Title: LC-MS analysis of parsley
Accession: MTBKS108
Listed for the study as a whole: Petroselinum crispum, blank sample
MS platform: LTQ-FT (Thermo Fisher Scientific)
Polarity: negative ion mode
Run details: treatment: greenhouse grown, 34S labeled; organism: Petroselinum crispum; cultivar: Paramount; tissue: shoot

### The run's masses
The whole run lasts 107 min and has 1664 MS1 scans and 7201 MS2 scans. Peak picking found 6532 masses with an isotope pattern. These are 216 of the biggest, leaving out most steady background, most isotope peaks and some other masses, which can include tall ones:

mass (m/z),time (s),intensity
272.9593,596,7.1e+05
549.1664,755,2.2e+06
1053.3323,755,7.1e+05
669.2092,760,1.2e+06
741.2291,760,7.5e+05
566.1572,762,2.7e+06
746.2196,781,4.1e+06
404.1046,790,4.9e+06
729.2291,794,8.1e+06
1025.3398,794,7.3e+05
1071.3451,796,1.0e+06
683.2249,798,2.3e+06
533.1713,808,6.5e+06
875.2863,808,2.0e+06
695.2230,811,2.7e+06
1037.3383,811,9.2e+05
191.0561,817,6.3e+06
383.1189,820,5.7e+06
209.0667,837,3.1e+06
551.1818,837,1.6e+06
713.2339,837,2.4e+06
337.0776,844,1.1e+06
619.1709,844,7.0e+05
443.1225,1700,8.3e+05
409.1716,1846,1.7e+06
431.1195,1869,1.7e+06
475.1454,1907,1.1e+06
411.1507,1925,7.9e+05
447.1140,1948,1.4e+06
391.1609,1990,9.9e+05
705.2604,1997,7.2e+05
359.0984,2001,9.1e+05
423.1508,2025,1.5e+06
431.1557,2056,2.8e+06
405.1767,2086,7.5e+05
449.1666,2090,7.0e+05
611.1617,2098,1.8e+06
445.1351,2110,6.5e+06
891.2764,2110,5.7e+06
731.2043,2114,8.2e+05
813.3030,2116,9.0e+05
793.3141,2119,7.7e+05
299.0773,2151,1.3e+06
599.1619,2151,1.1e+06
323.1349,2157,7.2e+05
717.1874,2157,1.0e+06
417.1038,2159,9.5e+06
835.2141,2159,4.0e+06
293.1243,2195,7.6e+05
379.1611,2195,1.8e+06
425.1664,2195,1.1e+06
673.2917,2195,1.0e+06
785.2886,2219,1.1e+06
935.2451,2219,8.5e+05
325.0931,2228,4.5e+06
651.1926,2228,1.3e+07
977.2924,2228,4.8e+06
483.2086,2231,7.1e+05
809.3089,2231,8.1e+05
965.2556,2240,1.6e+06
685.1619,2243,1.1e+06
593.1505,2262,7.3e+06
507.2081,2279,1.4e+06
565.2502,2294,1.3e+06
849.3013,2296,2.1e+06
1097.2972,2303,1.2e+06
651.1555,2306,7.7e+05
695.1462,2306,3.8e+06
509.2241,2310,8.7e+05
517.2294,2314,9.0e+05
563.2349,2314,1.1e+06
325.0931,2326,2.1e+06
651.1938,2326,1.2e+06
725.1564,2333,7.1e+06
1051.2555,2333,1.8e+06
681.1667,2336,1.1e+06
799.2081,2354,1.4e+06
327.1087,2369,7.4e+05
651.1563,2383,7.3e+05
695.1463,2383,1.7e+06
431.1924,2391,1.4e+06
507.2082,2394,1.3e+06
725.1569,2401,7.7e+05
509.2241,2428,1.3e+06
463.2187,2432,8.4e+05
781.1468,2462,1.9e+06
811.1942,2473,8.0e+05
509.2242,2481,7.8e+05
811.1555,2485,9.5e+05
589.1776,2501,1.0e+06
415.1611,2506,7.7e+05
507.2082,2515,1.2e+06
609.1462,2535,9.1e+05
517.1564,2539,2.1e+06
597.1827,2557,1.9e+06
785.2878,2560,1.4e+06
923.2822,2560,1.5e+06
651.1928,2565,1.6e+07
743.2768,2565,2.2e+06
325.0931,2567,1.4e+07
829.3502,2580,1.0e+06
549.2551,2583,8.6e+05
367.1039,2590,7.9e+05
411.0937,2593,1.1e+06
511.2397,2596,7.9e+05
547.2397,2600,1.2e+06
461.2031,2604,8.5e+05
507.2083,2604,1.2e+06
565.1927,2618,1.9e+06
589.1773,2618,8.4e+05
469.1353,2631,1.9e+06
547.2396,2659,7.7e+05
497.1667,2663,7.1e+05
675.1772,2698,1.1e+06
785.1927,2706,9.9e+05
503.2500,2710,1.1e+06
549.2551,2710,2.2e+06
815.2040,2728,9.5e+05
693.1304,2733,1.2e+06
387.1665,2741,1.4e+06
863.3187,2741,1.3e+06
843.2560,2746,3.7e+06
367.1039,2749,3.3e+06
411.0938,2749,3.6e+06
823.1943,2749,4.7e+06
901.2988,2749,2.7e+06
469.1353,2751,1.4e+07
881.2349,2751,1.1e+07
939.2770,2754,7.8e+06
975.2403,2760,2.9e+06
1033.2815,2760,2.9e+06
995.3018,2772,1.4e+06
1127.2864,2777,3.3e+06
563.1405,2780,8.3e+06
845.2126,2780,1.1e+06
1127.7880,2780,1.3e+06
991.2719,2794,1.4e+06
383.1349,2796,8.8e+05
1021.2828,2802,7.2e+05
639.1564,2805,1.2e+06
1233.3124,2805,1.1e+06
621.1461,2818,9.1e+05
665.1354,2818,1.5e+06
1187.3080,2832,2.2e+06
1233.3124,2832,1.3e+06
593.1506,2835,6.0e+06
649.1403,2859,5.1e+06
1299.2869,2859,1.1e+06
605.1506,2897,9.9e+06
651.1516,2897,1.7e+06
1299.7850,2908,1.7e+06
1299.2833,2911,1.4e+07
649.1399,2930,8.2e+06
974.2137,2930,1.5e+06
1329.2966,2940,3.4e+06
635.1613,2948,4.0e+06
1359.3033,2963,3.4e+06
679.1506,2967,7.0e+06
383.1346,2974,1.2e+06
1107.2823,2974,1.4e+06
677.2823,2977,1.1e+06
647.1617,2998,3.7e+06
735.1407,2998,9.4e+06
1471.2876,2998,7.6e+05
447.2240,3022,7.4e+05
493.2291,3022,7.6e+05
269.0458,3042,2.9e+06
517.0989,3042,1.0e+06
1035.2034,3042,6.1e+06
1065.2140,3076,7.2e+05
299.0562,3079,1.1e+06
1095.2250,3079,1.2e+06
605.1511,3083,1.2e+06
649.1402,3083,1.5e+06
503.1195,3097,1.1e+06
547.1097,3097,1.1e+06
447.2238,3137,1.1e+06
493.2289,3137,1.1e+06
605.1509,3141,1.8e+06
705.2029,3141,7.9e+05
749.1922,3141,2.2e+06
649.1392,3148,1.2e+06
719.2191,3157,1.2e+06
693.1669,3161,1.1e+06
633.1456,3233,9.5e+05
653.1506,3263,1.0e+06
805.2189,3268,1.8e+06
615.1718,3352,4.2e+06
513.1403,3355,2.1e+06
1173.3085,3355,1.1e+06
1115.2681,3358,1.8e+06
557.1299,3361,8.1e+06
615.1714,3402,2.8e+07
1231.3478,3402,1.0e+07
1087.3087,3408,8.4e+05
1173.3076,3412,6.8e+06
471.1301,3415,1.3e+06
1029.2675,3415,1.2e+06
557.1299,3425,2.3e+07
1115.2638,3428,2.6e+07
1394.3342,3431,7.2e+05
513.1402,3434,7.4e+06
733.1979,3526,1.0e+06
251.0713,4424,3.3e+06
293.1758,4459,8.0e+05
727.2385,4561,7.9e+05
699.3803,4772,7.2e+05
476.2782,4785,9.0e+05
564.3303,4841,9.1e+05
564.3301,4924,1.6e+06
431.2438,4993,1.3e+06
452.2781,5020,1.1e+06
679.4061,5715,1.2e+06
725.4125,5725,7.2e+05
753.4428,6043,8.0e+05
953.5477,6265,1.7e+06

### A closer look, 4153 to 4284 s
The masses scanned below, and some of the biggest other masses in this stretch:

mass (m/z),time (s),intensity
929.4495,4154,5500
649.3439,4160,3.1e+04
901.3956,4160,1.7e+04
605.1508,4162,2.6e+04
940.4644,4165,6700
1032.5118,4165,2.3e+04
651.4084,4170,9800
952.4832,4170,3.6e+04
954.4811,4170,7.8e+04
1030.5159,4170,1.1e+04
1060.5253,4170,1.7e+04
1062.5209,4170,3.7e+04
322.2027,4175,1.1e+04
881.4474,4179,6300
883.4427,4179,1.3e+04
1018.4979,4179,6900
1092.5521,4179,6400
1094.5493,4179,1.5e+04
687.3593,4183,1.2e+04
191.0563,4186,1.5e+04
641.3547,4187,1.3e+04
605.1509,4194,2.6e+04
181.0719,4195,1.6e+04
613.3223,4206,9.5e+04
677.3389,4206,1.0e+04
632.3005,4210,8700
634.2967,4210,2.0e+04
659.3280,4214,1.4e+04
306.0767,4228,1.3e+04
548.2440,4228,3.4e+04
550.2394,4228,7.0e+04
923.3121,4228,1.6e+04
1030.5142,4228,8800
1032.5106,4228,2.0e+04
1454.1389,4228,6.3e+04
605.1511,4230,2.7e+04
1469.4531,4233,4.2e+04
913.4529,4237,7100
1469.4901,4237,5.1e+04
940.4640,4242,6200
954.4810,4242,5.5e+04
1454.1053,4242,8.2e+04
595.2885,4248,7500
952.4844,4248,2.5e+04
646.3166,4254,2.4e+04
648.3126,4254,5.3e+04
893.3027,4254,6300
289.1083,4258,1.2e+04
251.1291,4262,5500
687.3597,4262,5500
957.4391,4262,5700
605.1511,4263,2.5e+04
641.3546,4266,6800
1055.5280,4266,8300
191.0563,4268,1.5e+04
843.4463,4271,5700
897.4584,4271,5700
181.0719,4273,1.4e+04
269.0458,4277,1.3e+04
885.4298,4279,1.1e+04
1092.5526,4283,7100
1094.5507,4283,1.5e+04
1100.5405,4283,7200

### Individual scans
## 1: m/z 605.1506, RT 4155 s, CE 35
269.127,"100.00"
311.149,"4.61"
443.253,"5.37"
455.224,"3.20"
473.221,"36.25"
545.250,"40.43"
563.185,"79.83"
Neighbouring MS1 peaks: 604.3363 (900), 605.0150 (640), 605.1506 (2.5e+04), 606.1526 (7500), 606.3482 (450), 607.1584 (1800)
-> Ion formula probably C28H29O15-. This scan alone may not settle the call. Some main peaks are unassigned, so the spectrum may be mixed.

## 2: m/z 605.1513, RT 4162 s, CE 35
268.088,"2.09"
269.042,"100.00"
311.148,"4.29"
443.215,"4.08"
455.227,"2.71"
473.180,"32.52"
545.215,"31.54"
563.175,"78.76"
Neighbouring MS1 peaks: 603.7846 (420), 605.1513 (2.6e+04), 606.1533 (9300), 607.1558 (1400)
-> Ion formula probably C28H29O15-.

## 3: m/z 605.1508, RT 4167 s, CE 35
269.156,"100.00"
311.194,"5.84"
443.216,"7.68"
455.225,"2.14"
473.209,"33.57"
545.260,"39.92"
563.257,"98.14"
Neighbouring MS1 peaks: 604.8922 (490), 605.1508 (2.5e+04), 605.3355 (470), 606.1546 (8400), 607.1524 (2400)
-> Ion formula probably C28H29O15-. This scan alone may not settle the call. Some main peaks are unassigned, so the spectrum may be mixed.

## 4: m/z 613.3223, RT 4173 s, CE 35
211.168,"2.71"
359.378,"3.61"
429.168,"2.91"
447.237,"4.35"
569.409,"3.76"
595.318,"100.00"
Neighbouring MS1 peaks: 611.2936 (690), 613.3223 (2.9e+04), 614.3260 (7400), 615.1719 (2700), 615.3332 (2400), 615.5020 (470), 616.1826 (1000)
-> Ion formula probably C31H49O12-. This scan alone may not settle the call.

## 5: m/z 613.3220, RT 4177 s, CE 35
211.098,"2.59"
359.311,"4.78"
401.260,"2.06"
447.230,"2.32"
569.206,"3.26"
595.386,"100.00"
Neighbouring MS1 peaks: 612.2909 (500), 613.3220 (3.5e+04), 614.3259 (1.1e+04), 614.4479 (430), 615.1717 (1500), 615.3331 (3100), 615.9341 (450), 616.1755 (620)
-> Ion formula probably C31H49O12-. This scan alone may not settle the call. Some main peaks are unassigned, so the spectrum may be mixed.

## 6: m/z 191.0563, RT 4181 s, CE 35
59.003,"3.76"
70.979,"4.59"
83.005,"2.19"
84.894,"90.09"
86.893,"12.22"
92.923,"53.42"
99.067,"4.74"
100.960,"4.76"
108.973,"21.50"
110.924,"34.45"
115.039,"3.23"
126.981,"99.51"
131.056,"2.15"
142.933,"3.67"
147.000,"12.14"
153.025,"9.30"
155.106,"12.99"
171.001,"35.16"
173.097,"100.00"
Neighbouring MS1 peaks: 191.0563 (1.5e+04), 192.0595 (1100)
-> Ion formula probably C7H11O6-. Some main peaks are unassigned, so the spectrum may be mixed.

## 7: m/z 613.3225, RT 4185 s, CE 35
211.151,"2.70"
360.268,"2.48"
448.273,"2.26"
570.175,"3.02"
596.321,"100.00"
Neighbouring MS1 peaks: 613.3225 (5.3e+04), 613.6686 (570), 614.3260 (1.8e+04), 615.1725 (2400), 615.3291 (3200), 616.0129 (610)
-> Ion formula probably C31H49O12-. This scan alone may not settle the call. Estimated probability 0.88.
Peak assignments: m/z 596.321 C31H48O11-•

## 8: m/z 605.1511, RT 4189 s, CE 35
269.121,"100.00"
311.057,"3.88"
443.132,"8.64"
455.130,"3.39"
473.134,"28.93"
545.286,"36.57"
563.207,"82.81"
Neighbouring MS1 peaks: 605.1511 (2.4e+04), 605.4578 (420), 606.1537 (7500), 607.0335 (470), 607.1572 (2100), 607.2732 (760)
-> Ion formula probably C28H29O15-. This scan alone may not settle the call. Some main peaks are unassigned, so the spectrum may be mixed.

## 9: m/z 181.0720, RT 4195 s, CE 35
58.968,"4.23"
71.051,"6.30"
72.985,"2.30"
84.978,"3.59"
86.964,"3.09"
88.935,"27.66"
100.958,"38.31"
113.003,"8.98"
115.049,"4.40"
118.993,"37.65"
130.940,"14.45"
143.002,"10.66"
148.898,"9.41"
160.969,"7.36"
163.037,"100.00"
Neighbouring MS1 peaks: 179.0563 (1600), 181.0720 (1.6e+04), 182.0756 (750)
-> Ion formula probably C6H13O6-. Some main peaks are unassigned, so the spectrum may be mixed.

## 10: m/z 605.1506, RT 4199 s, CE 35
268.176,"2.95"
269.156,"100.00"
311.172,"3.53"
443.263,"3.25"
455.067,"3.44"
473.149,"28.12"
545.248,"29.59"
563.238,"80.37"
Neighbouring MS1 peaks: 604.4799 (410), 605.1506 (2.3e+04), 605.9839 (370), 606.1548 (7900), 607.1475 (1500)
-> Ion formula C28H29O15-; adduct and structure open. This scan alone may not settle the call.

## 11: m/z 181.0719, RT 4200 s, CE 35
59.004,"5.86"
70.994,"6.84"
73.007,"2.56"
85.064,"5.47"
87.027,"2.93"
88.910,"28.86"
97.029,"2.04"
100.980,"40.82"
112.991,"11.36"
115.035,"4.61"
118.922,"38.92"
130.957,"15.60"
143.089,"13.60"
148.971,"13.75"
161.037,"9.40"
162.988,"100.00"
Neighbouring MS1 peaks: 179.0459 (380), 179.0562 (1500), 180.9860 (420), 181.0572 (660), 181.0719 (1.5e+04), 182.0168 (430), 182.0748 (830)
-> Ion formula probably C6H13O6-. This scan alone may not settle the call. Some main peaks are unassigned, so the spectrum may be mixed.

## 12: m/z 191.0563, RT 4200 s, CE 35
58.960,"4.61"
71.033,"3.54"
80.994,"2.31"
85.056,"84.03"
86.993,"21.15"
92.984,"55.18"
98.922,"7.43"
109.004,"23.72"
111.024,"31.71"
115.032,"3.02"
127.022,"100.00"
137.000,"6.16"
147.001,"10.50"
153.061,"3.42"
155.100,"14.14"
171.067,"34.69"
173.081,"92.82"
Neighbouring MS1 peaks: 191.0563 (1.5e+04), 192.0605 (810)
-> Ion formula probably C7H11O6-. This scan alone may not settle the call. Some main peaks are unassigned, so the spectrum may be mixed.

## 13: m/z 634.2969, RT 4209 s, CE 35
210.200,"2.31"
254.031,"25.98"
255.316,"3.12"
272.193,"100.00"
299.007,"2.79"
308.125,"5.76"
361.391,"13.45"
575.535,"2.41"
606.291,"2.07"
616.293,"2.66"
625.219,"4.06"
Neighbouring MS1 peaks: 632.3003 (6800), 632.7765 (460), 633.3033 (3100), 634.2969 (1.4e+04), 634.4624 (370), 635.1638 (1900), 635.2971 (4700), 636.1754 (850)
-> No confident formula. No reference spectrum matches.

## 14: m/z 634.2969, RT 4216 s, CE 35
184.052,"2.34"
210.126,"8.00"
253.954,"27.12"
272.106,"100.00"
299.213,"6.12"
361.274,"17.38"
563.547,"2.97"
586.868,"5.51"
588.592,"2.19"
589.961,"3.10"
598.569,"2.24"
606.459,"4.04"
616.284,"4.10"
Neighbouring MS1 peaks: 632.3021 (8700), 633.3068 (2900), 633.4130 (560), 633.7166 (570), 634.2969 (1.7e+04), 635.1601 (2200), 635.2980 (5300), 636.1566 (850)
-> Candidate ion formulas, none certain: C31H44N3O11-, score 0.31. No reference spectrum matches.

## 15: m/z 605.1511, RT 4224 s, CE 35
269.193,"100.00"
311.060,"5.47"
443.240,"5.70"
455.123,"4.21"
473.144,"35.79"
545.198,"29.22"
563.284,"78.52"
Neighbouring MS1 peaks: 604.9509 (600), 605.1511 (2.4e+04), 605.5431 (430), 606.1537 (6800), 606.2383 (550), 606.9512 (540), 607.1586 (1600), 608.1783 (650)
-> Ion formula probably C28H29O15-. This scan alone may not settle the call.

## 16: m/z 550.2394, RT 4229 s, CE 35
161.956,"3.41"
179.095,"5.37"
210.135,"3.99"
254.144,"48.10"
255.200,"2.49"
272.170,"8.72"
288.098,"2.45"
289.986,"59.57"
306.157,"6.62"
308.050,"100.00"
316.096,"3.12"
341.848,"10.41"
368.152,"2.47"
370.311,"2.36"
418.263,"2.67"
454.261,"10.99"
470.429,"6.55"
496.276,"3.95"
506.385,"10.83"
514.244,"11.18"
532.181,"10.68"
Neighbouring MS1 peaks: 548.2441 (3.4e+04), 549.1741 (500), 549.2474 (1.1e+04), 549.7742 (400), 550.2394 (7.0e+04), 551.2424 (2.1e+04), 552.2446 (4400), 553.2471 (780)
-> Candidate ion formulas, none certain: C28H41NO6PS-, score 0.09. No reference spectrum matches.

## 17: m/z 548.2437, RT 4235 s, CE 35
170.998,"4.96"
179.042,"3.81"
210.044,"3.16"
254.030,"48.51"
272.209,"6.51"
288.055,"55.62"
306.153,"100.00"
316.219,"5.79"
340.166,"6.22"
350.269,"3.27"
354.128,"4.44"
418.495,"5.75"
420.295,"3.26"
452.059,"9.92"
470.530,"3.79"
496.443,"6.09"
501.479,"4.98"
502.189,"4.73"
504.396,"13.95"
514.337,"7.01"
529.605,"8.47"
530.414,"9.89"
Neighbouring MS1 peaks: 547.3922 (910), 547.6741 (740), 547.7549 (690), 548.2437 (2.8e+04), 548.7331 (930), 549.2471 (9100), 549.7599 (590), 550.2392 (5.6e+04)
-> Candidate ion formulas, none certain: C27H38N3O7S-, score 0.10. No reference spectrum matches.

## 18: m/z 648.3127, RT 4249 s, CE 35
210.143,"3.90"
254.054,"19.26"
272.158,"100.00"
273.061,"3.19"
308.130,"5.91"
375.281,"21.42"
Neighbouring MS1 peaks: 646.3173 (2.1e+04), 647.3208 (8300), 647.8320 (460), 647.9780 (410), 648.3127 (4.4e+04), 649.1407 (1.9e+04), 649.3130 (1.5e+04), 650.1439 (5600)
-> Ion C31H41F3N7O5-; neutral C31H42F3N7O5, RDBE 13; structure open.

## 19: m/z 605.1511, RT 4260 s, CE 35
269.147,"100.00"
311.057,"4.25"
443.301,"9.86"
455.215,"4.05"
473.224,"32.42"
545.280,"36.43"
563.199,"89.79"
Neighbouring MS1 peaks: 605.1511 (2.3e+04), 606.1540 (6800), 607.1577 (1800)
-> Ion formula probably C28H29O15-. This scan alone may not settle the call. Some main peaks are unassigned, so the spectrum may be mixed.

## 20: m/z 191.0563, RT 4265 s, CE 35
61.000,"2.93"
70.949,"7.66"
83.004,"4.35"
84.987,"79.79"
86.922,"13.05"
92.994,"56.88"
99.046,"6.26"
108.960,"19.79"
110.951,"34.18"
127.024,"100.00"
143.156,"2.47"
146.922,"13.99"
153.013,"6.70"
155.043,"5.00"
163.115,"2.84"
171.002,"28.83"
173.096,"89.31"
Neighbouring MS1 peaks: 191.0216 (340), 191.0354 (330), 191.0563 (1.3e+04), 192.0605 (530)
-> Ion formula probably C7H11O6-. Some main peaks are unassigned, so the spectrum may be mixed.

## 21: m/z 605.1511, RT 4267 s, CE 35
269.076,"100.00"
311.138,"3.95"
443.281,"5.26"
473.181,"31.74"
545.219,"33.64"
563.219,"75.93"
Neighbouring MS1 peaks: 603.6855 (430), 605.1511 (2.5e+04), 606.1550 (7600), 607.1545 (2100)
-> Ion formula probably C28H29O15-. This scan alone may not settle the call. Some main peaks are unassigned, so the spectrum may be mixed.

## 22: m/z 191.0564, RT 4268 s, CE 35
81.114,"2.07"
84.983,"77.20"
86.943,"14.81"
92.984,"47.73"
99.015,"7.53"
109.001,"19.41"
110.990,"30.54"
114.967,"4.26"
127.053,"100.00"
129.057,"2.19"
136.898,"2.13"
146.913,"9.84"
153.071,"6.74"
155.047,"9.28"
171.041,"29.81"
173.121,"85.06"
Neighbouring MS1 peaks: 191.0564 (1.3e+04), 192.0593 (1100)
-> Ion formula probably C7H11O6-. This scan alone may not settle the call. Some main peaks are unassigned, so the spectrum may be mixed.

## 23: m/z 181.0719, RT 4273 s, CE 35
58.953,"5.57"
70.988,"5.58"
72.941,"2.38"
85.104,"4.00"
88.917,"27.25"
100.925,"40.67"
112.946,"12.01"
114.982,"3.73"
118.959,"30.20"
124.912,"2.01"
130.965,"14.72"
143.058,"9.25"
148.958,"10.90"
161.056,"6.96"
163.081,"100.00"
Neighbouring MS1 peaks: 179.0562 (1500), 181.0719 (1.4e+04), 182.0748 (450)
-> Ion formula probably C6H13O6-. This scan alone may not settle the call. Some main peaks are unassigned, so the spectrum may be mixed.

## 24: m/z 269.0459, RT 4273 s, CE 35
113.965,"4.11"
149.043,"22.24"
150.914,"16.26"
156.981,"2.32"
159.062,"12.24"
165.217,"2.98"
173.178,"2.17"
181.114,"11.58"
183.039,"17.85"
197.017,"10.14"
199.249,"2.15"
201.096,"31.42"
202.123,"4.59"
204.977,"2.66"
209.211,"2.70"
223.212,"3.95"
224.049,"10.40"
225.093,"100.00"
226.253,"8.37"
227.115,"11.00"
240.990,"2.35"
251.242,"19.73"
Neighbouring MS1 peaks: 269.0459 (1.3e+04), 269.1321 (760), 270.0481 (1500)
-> Ion formula probably C15H9O5-. May be an in-source fragment. Some main peaks are unassigned, so the spectrum may be mixed.

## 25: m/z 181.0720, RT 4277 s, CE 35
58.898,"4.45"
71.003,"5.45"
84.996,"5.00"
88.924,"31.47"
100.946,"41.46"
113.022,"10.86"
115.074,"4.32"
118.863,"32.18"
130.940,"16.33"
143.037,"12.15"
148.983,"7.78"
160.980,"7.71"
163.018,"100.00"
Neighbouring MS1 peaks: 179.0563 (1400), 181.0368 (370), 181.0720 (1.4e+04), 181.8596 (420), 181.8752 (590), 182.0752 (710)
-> Ion formula probably C6H13O6-. Some main peaks are unassigned, so the spectrum may be mixed.

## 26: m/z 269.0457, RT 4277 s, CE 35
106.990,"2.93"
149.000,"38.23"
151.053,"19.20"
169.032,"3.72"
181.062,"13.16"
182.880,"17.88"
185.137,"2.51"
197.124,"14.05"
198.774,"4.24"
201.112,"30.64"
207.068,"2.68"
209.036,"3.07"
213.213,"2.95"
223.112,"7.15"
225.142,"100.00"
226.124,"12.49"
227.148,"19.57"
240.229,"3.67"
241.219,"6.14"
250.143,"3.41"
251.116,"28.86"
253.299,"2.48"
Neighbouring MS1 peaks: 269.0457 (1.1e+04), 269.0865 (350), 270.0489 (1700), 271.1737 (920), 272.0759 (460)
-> Ion formula probably C15H9O5-. Some main peaks are unassigned, so the spectrum may be mixed.

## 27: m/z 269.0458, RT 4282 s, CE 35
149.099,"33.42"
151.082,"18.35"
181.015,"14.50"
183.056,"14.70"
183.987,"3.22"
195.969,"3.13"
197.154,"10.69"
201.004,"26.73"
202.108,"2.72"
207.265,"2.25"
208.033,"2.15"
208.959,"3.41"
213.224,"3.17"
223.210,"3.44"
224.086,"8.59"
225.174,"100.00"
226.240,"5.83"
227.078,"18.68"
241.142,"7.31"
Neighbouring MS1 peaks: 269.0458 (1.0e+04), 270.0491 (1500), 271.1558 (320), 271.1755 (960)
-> Ion formula probably C15H9O5-. May be an in-source fragment. Some main peaks are unassigned, so the spectrum may be mixed.

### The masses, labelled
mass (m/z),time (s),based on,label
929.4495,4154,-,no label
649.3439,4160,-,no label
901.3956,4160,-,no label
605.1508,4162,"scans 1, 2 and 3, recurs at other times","tentatively C28H29O15- (the spectrum may be mixed) (perhaps background, or a peak's tail)"
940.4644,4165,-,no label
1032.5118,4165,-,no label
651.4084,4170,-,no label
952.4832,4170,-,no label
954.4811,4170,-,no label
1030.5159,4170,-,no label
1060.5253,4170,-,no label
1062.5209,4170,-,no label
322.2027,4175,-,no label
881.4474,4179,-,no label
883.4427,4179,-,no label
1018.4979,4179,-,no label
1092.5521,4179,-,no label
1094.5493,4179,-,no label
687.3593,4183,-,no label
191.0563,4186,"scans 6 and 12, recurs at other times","tentatively C7H11O6- (the spectrum may be mixed) (perhaps background, or a peak's tail)"
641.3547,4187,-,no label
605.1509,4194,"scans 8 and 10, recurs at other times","tentatively C28H29O15- (the spectrum may be mixed) (perhaps background, or a peak's tail)"
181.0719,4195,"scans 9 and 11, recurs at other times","tentatively C6H13O6- (the spectrum may be mixed) (perhaps background, or a peak's tail)"
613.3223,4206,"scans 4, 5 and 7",tentatively C31H49O12-
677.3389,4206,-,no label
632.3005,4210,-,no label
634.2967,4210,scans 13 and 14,no label
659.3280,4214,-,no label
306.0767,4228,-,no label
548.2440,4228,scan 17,no label
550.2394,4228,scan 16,no label
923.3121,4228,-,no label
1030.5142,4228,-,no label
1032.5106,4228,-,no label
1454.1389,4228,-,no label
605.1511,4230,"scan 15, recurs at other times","tentatively C28H29O15- (perhaps background, or a peak's tail)"
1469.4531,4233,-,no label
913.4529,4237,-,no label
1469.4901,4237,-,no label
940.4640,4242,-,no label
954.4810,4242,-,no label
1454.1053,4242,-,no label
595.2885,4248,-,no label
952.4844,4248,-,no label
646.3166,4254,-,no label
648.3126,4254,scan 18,C31H41F3N7O5-
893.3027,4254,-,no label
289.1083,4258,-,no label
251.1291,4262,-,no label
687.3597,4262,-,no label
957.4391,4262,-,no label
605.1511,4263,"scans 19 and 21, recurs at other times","tentatively C28H29O15- (the spectrum may be mixed) (perhaps background, or a peak's tail)"
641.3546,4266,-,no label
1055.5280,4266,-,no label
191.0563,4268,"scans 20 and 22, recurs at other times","tentatively C7H11O6- (the spectrum may be mixed) (perhaps background, or a peak's tail)"
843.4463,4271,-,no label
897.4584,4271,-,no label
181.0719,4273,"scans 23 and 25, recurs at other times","tentatively C6H13O6- (the spectrum may be mixed) (perhaps background, or a peak's tail)"
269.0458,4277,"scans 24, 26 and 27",tentatively C15H9O5- (the spectrum may be mixed)
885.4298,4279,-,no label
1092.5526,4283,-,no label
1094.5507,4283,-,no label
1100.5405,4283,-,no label